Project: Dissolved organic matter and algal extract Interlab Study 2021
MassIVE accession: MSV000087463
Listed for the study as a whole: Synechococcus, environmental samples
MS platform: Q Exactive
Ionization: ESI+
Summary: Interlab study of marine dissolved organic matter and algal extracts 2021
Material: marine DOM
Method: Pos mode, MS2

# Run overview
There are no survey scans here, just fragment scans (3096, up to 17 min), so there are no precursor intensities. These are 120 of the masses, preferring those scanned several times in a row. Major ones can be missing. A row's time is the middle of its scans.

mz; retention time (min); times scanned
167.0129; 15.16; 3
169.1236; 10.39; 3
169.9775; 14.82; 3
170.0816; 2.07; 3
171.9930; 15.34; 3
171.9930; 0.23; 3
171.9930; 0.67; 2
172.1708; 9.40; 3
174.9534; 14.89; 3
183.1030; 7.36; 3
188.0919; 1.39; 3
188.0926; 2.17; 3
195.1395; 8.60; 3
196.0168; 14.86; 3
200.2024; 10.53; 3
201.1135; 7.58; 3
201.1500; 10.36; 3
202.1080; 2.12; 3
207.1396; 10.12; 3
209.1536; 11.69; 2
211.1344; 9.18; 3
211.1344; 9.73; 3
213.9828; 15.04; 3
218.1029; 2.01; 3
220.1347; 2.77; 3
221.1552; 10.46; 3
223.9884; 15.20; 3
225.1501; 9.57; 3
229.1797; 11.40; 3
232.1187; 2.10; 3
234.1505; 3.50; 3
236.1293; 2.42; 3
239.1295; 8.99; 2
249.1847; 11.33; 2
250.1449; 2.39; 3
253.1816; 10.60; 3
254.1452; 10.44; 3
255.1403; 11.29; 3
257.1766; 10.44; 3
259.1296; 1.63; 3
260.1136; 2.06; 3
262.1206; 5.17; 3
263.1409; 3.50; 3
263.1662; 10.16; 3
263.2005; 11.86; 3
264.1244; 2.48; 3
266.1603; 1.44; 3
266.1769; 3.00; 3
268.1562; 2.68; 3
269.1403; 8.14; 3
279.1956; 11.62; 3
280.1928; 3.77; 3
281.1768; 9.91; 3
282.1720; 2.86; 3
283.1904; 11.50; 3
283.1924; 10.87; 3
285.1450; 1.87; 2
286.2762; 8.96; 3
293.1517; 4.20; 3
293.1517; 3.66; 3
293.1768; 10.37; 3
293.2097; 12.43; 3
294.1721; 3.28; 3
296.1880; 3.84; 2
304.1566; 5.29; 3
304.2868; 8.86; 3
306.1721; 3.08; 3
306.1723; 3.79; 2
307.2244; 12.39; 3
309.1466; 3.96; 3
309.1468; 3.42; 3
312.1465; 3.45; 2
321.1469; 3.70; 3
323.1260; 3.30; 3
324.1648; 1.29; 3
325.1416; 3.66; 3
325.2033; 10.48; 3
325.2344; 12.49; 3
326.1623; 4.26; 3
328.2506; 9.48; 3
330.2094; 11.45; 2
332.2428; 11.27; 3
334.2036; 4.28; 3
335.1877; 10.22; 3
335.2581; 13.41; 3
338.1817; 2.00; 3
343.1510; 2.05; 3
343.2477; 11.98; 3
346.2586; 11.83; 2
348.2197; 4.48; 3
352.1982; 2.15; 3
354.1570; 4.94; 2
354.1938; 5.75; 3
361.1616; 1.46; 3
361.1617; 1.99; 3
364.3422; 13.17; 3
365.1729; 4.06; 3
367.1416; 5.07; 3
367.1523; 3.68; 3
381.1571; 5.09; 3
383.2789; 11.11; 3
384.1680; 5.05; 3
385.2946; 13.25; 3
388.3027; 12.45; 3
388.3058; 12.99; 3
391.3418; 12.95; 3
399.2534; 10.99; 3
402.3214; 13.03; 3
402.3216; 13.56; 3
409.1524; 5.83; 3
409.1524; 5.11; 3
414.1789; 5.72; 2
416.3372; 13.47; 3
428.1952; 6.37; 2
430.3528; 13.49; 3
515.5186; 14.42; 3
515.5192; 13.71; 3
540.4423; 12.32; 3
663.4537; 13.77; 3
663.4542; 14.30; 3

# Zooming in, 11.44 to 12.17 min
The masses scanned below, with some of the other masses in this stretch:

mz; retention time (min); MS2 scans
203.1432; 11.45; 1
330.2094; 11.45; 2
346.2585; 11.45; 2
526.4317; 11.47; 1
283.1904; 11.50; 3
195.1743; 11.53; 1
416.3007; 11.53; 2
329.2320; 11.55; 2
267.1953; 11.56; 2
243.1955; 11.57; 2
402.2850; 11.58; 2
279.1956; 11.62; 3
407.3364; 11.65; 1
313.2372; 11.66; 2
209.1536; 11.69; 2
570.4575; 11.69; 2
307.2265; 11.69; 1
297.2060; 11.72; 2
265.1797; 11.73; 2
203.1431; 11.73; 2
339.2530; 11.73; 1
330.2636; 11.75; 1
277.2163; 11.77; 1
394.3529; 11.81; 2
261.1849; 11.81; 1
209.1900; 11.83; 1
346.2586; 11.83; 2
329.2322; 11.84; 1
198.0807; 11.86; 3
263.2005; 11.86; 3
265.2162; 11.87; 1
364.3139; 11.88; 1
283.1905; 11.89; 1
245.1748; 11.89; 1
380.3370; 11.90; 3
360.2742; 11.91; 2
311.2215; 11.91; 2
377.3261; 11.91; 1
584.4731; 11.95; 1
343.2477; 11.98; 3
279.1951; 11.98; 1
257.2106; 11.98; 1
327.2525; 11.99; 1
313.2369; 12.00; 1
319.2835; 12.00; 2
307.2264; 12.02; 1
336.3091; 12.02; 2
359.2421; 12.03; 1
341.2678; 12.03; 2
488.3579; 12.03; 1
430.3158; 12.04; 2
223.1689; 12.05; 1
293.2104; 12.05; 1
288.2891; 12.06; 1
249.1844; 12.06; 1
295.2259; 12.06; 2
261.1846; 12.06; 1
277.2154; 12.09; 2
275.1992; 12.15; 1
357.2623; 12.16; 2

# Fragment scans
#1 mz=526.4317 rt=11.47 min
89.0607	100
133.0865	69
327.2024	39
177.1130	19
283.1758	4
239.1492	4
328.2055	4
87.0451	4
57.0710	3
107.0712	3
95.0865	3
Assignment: C27H60NO8+; most likely C27H56O8 as [M+NH4]+. No structure assigned. Likely class: Organooxygen compounds.
Chance of each structure for C27H56O8 [M+NH4]+:
CCCCCCCCCCCCCOCCOCCOCCOCCOCCOCCOCCO, p=0.19
CCCCCCCCCCCC(C)OCCOCCOCCOCCOCCOCCOCCO (in silico), p=0.10
none of these, p=0.71

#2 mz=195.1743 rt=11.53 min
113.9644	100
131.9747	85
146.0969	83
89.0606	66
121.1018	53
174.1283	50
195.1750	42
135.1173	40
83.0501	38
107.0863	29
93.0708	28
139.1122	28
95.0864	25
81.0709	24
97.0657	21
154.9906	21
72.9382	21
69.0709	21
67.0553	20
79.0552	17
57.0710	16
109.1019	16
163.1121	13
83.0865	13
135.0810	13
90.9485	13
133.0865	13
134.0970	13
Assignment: Losses from the precursor: C4H8 to 139.1122. Low-mass fragments fit 109.1019 C8H13+, 107.0863 C8H11+, 95.0864 C7H11+, 93.0708 C7H9+, 83.0865 C6H11+, 83.0501 C5H7O+, 81.0709 C6H9+, 79.0552 C6H7+, 69.0709 C5H9+, 67.0553 C5H7+, 57.0710 C4H9+.

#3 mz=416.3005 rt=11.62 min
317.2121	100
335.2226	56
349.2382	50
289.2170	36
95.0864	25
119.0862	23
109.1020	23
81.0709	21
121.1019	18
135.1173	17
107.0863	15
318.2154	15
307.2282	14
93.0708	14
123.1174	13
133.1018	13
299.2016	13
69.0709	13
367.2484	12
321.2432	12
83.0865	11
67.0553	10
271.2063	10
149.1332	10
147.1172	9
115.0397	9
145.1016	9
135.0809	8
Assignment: Low-mass fragments fit 123.1174 C9H15+, 119.0862 C9H11+, 115.0397 C5H7O3+, 109.1020 C8H13+, 107.0863 C8H11+, 95.0864 C7H11+, 93.0708 C7H9+, 83.0865 C6H11+, 81.0709 C6H9+, 69.0709 C5H9+, 67.0553 C5H7+.

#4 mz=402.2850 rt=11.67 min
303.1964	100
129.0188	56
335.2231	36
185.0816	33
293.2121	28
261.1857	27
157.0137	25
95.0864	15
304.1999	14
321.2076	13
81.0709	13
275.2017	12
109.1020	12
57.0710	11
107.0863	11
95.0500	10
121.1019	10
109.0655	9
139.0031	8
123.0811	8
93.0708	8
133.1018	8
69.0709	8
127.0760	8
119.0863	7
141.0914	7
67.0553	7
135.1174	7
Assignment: Low-mass fragments fit 119.0863 C9H11+, 109.1020 C8H13+, 107.0863 C8H11+, 95.0864 C7H11+, 93.0708 C7H9+, 81.0709 C6H9+, 69.0709 C5H9+, 67.0553 C5H7+, 57.0710 C4H9+.

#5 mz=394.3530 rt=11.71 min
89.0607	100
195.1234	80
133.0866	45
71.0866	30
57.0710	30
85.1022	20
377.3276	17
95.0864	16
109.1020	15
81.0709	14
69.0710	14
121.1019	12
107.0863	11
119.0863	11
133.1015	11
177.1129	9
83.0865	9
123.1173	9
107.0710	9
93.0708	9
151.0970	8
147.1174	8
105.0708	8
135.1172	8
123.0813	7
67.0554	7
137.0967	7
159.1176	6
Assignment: C21H48NO5+; most likely C21H44O5 as [M+NH4]+. No structure assigned.
Peak formulas, by exact mass:
57.0710 C4H9+
67.0554 C5H7+
69.0710 C5H9+
71.0866 C5H11+
81.0709 C6H9+
83.0865 C6H11+
85.1022 C6H13+
93.0708 C7H9+
95.0864 C7H11+
105.0708 C8H9+
107.0710 C4H11O3+
107.0863 C8H11+
109.1020 C8H13+
119.0863 C9H11+
123.1173 C9H15+
137.0967 C9H13O+
159.1176 C12H15+

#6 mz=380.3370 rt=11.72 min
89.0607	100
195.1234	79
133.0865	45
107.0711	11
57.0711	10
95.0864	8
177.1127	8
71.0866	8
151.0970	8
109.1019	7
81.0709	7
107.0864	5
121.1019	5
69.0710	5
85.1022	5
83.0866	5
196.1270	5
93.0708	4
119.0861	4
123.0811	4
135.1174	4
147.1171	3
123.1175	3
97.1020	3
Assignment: 3,6,9,12-Tetraoxatetracosan-1-ol, CCCCCCCCCCCCOCCOCCOCCOCCO or a close isomer (C20H42O5, [M+NH4]+).
Peak formulas, by exact mass:
57.0711 C4H9+
69.0710 C5H9+
71.0866 C5H11+
81.0709 C6H9+
83.0866 C6H11+
85.1022 C6H13+
93.0708 C7H9+
95.0864 C7H11+
107.0711 C4H11O3+
107.0864 C8H11+
109.1019 C8H13+
Chance of each structure for C20H42O5 [M+NH4]+:
3,6,9,12-Tetraoxatetracosan-1-ol, CCCCCCCCCCCCOCCOCCOCCOCCO, p=0.37
2-[2-[2-[2-(3-methylundecoxy)ethoxy]ethoxy]ethoxy]ethanol, CCCCCCCCC(C)CCOCCOCCOCCOCCO, p=0.03
none of these, p=0.60

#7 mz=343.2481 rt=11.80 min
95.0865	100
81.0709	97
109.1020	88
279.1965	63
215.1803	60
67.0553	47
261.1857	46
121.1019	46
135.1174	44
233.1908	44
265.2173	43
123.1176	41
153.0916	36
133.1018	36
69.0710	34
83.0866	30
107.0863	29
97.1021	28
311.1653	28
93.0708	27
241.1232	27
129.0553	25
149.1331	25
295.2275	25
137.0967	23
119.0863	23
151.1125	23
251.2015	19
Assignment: C19H35O5+; most likely C19H34O5 as [M+H]+. No structure assigned.
Peak formulas, by exact mass:
67.0553 C5H7+
69.0710 C5H9+
81.0709 C6H9+
83.0866 C6H11+
93.0708 C7H9+
95.0865 C7H11+
97.1021 C7H13+
107.0863 C8H11+
109.1020 C8H13+
119.0863 C9H11+
123.1176 C9H15+
129.0553 C6H9O3+
135.1174 C10H15+
137.0967 C9H13O+
151.1125 C10H15O+

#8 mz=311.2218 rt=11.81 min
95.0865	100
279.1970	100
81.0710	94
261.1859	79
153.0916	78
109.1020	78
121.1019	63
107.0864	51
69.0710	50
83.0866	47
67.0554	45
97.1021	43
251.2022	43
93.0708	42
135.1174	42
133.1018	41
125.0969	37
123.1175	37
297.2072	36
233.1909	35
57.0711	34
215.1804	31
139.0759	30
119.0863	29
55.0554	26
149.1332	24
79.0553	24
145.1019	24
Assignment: Ion formula C18H31O4+; adduct and structure open.
Peak formulas, by exact mass:
55.0554 C4H7+
57.0711 C4H9+
67.0554 C5H7+
69.0710 C5H9+
79.0553 C6H7+
81.0710 C6H9+
83.0866 C6H11+
93.0708 C7H9+
95.0865 C7H11+
97.1021 C7H13+
107.0864 C8H11+
109.1020 C8H13+
119.0863 C9H11+
123.1175 C9H15+
125.0969 C8H13O+
135.1174 C10H15+
149.1332 C11H17+
251.2022 C16H27O2+

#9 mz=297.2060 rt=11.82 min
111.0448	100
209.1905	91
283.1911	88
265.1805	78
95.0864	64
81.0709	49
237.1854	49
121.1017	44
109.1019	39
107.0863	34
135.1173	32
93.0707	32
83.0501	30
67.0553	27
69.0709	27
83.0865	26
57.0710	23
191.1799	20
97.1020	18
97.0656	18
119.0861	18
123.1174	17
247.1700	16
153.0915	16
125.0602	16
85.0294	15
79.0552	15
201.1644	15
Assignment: Ion formula C17H29O4+; adduct and structure open.
Peak formulas, by exact mass:
57.0710 C4H9+
67.0553 C5H7+
69.0709 C5H9+
79.0552 C6H7+
81.0709 C6H9+
83.0501 C5H7O+
83.0865 C6H11+
85.0294 C4H5O2+
93.0707 C7H9+
95.0864 C7H11+
97.0656 C6H9O+
97.1020 C7H13+
107.0863 C8H11+
109.1019 C8H13+
111.0448 C6H7O2+
119.0861 C9H11+
123.1174 C9H15+
125.0602 C7H9O2+

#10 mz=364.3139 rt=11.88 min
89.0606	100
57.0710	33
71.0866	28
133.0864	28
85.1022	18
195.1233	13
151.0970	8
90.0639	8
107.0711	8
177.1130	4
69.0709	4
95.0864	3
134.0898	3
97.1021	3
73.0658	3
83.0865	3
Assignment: Low-mass fragments fit 107.0711 C4H11O3+, 89.0606 C4H9O2+, 85.1022 C6H13+, 71.0866 C5H11+, 57.0710 C4H9+.

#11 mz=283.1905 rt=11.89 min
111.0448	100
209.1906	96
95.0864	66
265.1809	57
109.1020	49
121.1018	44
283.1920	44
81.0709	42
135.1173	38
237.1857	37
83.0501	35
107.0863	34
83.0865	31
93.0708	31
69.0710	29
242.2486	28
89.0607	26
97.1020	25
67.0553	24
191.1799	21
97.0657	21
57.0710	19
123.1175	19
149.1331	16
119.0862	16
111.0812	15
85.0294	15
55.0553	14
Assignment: Ion formula C16H27O4+; adduct and structure open.
Peak formulas, by exact mass:
55.0553 C4H7+
57.0710 C4H9+
67.0553 C5H7+
69.0710 C5H9+
81.0709 C6H9+
83.0501 C5H7O+
83.0865 C6H11+
85.0294 C4H5O2+
93.0708 C7H9+
95.0864 C7H11+
97.0657 C6H9O+
97.1020 C7H13+
107.0863 C8H11+
109.1020 C8H13+
111.0448 C6H7O2+
111.0812 C7H11O+
119.0862 C9H11+
123.1175 C9H15+
283.1920 C16H27O4+ precursor

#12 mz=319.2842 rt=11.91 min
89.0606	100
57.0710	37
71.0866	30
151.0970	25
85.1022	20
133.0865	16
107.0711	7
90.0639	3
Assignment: C18H39O4+; most likely C18H38O4 as [M+H]+. No structure assigned.
Peak formulas, by exact mass:
57.0710 C4H9+
71.0866 C5H11+
85.1022 C6H13+
107.0711 C4H11O3+

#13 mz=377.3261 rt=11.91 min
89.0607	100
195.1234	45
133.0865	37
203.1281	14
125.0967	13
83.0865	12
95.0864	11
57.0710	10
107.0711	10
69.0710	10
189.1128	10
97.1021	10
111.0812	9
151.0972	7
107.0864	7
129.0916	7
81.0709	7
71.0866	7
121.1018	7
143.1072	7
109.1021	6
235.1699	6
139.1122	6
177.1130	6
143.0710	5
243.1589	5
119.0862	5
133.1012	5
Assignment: C21H45O5+; most likely C21H44O5 as [M+H]+. No structure assigned. Likely class: Organooxygen compounds.
Peak formulas, by exact mass:
57.0710 C4H9+
69.0710 C5H9+
71.0866 C5H11+
81.0709 C6H9+
83.0865 C6H11+
95.0864 C7H11+
97.1021 C7H13+
107.0711 C4H11O3+
107.0864 C8H11+
109.1021 C8H13+
111.0812 C7H11O+
119.0862 C9H11+
125.0967 C8H13O+
129.0916 C7H13O2+
143.0710 C7H11O3+
151.0972 C6H15O4+
Chance of each structure for C21H44O5 [M+H]+:
2-[2-[2-(2-tridecoxyethoxy)ethoxy]ethoxy]ethanol, CCCCCCCCCCCCCOCCOCCOCCOCCO, p=0.53
none of these, p=0.47

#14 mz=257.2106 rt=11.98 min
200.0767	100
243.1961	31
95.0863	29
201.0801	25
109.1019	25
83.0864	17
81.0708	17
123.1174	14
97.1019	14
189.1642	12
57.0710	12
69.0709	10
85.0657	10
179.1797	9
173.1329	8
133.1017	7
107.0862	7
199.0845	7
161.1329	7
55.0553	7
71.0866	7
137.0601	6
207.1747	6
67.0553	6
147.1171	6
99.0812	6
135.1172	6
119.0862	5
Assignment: Low-mass fragments fit 123.1174 C9H15+, 109.1019 C8H13+, 97.1019 C7H13+, 95.0863 C7H11+, 85.0657 C5H9O+, 83.0864 C6H11+, 81.0708 C6H9+, 71.0866 C5H11+, 69.0709 C5H9+, 67.0553 C5H7+, 57.0710 C4H9+, 55.0553 C4H7+.

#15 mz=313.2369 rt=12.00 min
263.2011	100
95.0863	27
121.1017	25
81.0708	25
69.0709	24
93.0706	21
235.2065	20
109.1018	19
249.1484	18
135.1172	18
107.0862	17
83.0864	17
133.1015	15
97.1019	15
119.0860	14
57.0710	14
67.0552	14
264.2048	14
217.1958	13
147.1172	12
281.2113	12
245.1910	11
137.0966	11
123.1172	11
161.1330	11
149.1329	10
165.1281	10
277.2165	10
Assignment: Losses from the precursor: CH4O to 281.2113. Low-mass fragments fit 109.1018 C8H13+, 107.0862 C8H11+, 97.1019 C7H13+, 95.0863 C7H11+, 93.0706 C7H9+, 83.0864 C6H11+, 81.0708 C6H9+, 69.0709 C5H9+, 67.0552 C5H7+, 57.0710 C4H9+. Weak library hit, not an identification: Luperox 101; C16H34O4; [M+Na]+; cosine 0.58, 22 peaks.

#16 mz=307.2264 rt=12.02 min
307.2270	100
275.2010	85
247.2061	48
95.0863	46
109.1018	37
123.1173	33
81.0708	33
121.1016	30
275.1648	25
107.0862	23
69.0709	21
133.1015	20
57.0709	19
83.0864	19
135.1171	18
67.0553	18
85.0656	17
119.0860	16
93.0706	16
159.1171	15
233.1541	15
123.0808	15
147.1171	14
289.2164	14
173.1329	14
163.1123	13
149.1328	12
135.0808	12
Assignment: Losses from the precursor: H2O to 289.2164, CH4O to 275.2010, C2H4O2 to 247.2061. Low-mass fragments fit 109.1018 C8H13+, 107.0862 C8H11+, 95.0863 C7H11+, 93.0706 C7H9+, 83.0864 C6H11+, 81.0708 C6H9+, 69.0709 C5H9+, 67.0553 C5H7+, 57.0709 C4H9+.

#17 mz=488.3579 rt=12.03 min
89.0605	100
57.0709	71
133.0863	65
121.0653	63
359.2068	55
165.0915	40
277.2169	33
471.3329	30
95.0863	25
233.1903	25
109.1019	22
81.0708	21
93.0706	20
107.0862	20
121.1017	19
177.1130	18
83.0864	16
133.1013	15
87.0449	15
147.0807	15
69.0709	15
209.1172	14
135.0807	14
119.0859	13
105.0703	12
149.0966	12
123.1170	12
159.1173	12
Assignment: Losses from the precursor: NH3 to 471.3329. Low-mass fragments fit 109.1019 C8H13+, 107.0862 C8H11+, 105.0703 C8H9+, 95.0863 C7H11+, 93.0706 C7H9+, 89.0605 C4H9O2+, 87.0449 C4H7O2+, 83.0864 C6H11+, 81.0708 C6H9+, 69.0709 C5H9+, 57.0709 C4H9+.

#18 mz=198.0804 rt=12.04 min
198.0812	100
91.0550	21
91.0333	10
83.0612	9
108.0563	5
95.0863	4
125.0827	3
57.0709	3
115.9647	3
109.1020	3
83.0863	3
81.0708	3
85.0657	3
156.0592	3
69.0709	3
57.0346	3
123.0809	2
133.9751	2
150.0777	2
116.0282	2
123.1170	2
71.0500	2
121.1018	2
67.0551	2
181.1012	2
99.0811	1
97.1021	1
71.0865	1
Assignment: Low-mass fragments fit 109.1020 C8H13+, 108.0563 C5H6N3+, 95.0863 C7H11+, 91.0550 C7H7+, 83.0863 C6H11+, 83.0612 C4H7N2+, 81.0708 C6H9+, 71.0865 C5H11+, 69.0709 C5H9+, 67.0551 C5H7+, 57.0709 C4H9+.

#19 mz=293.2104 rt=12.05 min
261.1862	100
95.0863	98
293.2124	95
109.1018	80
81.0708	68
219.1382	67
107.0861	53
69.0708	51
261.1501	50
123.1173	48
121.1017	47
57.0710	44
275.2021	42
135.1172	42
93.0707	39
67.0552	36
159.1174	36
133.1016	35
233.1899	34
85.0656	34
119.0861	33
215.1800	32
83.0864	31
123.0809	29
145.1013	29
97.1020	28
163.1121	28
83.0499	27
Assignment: Best ion formula, uncertain: C16H30NaO3+. This ion alone may not settle the call.
Peak formulas, by exact mass:
57.0710 C4H9+
67.0552 C5H7+
69.0708 C5H9+
81.0708 C6H9+
83.0499 C5H7O+
83.0864 C6H11+
85.0656 C5H9O+
93.0707 C7H9+
95.0863 C7H11+
97.1020 C7H13+
107.0861 C8H11+
109.1018 C8H13+
119.0861 C9H11+
123.1173 C9H15+
163.1121 C9H16NaO+
219.1382 C12H20NaO2+
233.1899 C14H26NaO+
261.1862 C15H26NaO2+
275.2021 C16H28NaO2+
293.2124 C16H30NaO3+ precursor

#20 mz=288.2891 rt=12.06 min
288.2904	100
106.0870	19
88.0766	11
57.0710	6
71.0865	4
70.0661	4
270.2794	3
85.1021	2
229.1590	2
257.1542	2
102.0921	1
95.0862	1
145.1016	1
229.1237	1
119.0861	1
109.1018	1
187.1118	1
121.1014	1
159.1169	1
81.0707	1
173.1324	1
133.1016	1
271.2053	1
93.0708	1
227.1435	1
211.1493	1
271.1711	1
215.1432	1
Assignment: Losses from the precursor: H2O to 270.2794. Low-mass fragments fit 106.0870 C4H12NO2+, 88.0766 C4H10NO+, 85.1021 C6H13+, 71.0865 C5H11+, 70.0661 C4H8N+, 57.0710 C4H9+.

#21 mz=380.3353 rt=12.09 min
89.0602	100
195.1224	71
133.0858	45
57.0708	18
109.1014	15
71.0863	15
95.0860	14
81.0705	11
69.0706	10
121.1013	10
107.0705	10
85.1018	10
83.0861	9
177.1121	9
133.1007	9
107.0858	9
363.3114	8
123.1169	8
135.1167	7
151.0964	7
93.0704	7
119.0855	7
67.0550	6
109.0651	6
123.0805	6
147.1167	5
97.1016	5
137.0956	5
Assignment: Low-mass fragments fit 97.1016 C7H13+, 95.0860 C7H11+, 93.0704 C7H9+, 89.0602 C4H9O2+, 85.1018 C6H13+, 83.0861 C6H11+, 81.0705 C6H9+, 71.0863 C5H11+, 69.0706 C5H9+, 67.0550 C5H7+, 57.0708 C4H9+.

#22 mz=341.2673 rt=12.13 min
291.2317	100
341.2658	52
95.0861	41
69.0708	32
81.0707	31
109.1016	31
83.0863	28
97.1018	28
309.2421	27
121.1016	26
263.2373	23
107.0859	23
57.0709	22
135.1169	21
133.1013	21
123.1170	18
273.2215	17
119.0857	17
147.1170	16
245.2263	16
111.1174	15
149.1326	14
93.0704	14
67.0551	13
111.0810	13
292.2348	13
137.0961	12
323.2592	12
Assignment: Losses from the precursor: H2O to 323.2592, CH4O to 309.2421. Low-mass fragments fit 111.1174 C8H15+, 109.1016 C8H13+, 107.0859 C8H11+, 97.1018 C7H13+, 95.0861 C7H11+, 93.0704 C7H9+, 83.0863 C6H11+, 81.0707 C6H9+, 69.0708 C5H9+, 67.0551 C5H7+, 57.0709 C4H9+. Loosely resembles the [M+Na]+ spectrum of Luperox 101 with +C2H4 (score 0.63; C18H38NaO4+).

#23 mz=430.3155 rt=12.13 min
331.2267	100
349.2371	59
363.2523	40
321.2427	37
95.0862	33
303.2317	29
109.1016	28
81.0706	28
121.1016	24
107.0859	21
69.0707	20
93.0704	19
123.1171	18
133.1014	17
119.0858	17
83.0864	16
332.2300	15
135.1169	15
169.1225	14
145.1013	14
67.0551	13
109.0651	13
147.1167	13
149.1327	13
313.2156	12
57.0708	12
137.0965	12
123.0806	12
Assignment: Low-mass fragments fit 109.1016 C8H13+, 107.0859 C8H11+, 95.0862 C7H11+, 93.0704 C7H9+, 83.0864 C6H11+, 81.0706 C6H9+, 69.0707 C5H9+, 67.0551 C5H7+, 57.0708 C4H9+.

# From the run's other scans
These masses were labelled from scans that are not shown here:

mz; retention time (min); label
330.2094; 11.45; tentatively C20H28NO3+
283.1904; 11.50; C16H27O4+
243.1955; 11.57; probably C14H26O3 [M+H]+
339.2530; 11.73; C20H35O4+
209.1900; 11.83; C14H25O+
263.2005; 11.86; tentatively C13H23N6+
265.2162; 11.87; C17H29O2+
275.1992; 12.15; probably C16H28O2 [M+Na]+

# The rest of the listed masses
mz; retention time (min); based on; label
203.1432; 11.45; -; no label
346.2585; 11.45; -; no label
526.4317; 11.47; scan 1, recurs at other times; probably C27H56O8 [M+NH4]+ (perhaps background, or a peak's tail)
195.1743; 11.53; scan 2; no label
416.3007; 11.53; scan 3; no label
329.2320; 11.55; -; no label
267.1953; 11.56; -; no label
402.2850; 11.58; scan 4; no label
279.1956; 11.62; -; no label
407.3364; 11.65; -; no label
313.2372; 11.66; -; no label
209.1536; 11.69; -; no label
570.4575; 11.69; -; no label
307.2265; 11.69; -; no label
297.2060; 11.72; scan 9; C17H29O4+
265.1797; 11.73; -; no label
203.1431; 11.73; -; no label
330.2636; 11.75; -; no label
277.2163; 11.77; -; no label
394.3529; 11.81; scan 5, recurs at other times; probably C21H44O5 [M+NH4]+ (perhaps background, or a peak's tail)
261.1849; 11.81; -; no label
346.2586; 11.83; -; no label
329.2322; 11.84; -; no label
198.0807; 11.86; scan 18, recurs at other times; no label (perhaps background, or a peak's tail)
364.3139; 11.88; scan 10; no label
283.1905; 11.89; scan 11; C16H27O4+
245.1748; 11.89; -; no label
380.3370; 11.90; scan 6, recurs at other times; 3,6,9,12-Tetraoxatetracosan-1-ol or an isomer, C20H42O5 [M+NH4]+, usually a lab contaminant (perhaps background, or a peak's tail)
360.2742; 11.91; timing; probably [M+NH4]+ of the molecule that gives 343.2477 (C19H34O5)
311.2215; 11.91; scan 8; C18H31O4+
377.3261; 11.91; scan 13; probably C21H44O5 [M+H]+
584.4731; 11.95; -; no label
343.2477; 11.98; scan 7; probably C19H34O5 [M+H]+
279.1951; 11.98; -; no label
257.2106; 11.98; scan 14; no label
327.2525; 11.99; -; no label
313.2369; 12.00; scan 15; no label
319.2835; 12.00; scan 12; probably C18H38O4 [M+H]+
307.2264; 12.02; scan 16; no label
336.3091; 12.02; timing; probably [M+NH4]+ of the molecule that gives 319.2835 (C18H38O4)
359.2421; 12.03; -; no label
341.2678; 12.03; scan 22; no label
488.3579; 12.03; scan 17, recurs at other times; no label (perhaps background, or a peak's tail)
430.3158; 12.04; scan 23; no label
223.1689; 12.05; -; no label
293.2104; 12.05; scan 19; tentatively C16H30NaO3+
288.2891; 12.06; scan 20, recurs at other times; no label (perhaps background, or a peak's tail)
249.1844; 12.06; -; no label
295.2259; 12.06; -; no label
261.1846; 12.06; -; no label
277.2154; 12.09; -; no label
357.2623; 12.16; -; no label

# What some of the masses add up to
- At 11.98 min, 2 masses probably come from one molecule, C19H34O5: 343.2477 [M+H]+ and 360.2742 [M+NH4]+.
- At 12.00 min, 2 masses probably come from one molecule, C18H38O4: 319.2835 [M+H]+ and 336.3091 [M+NH4]+.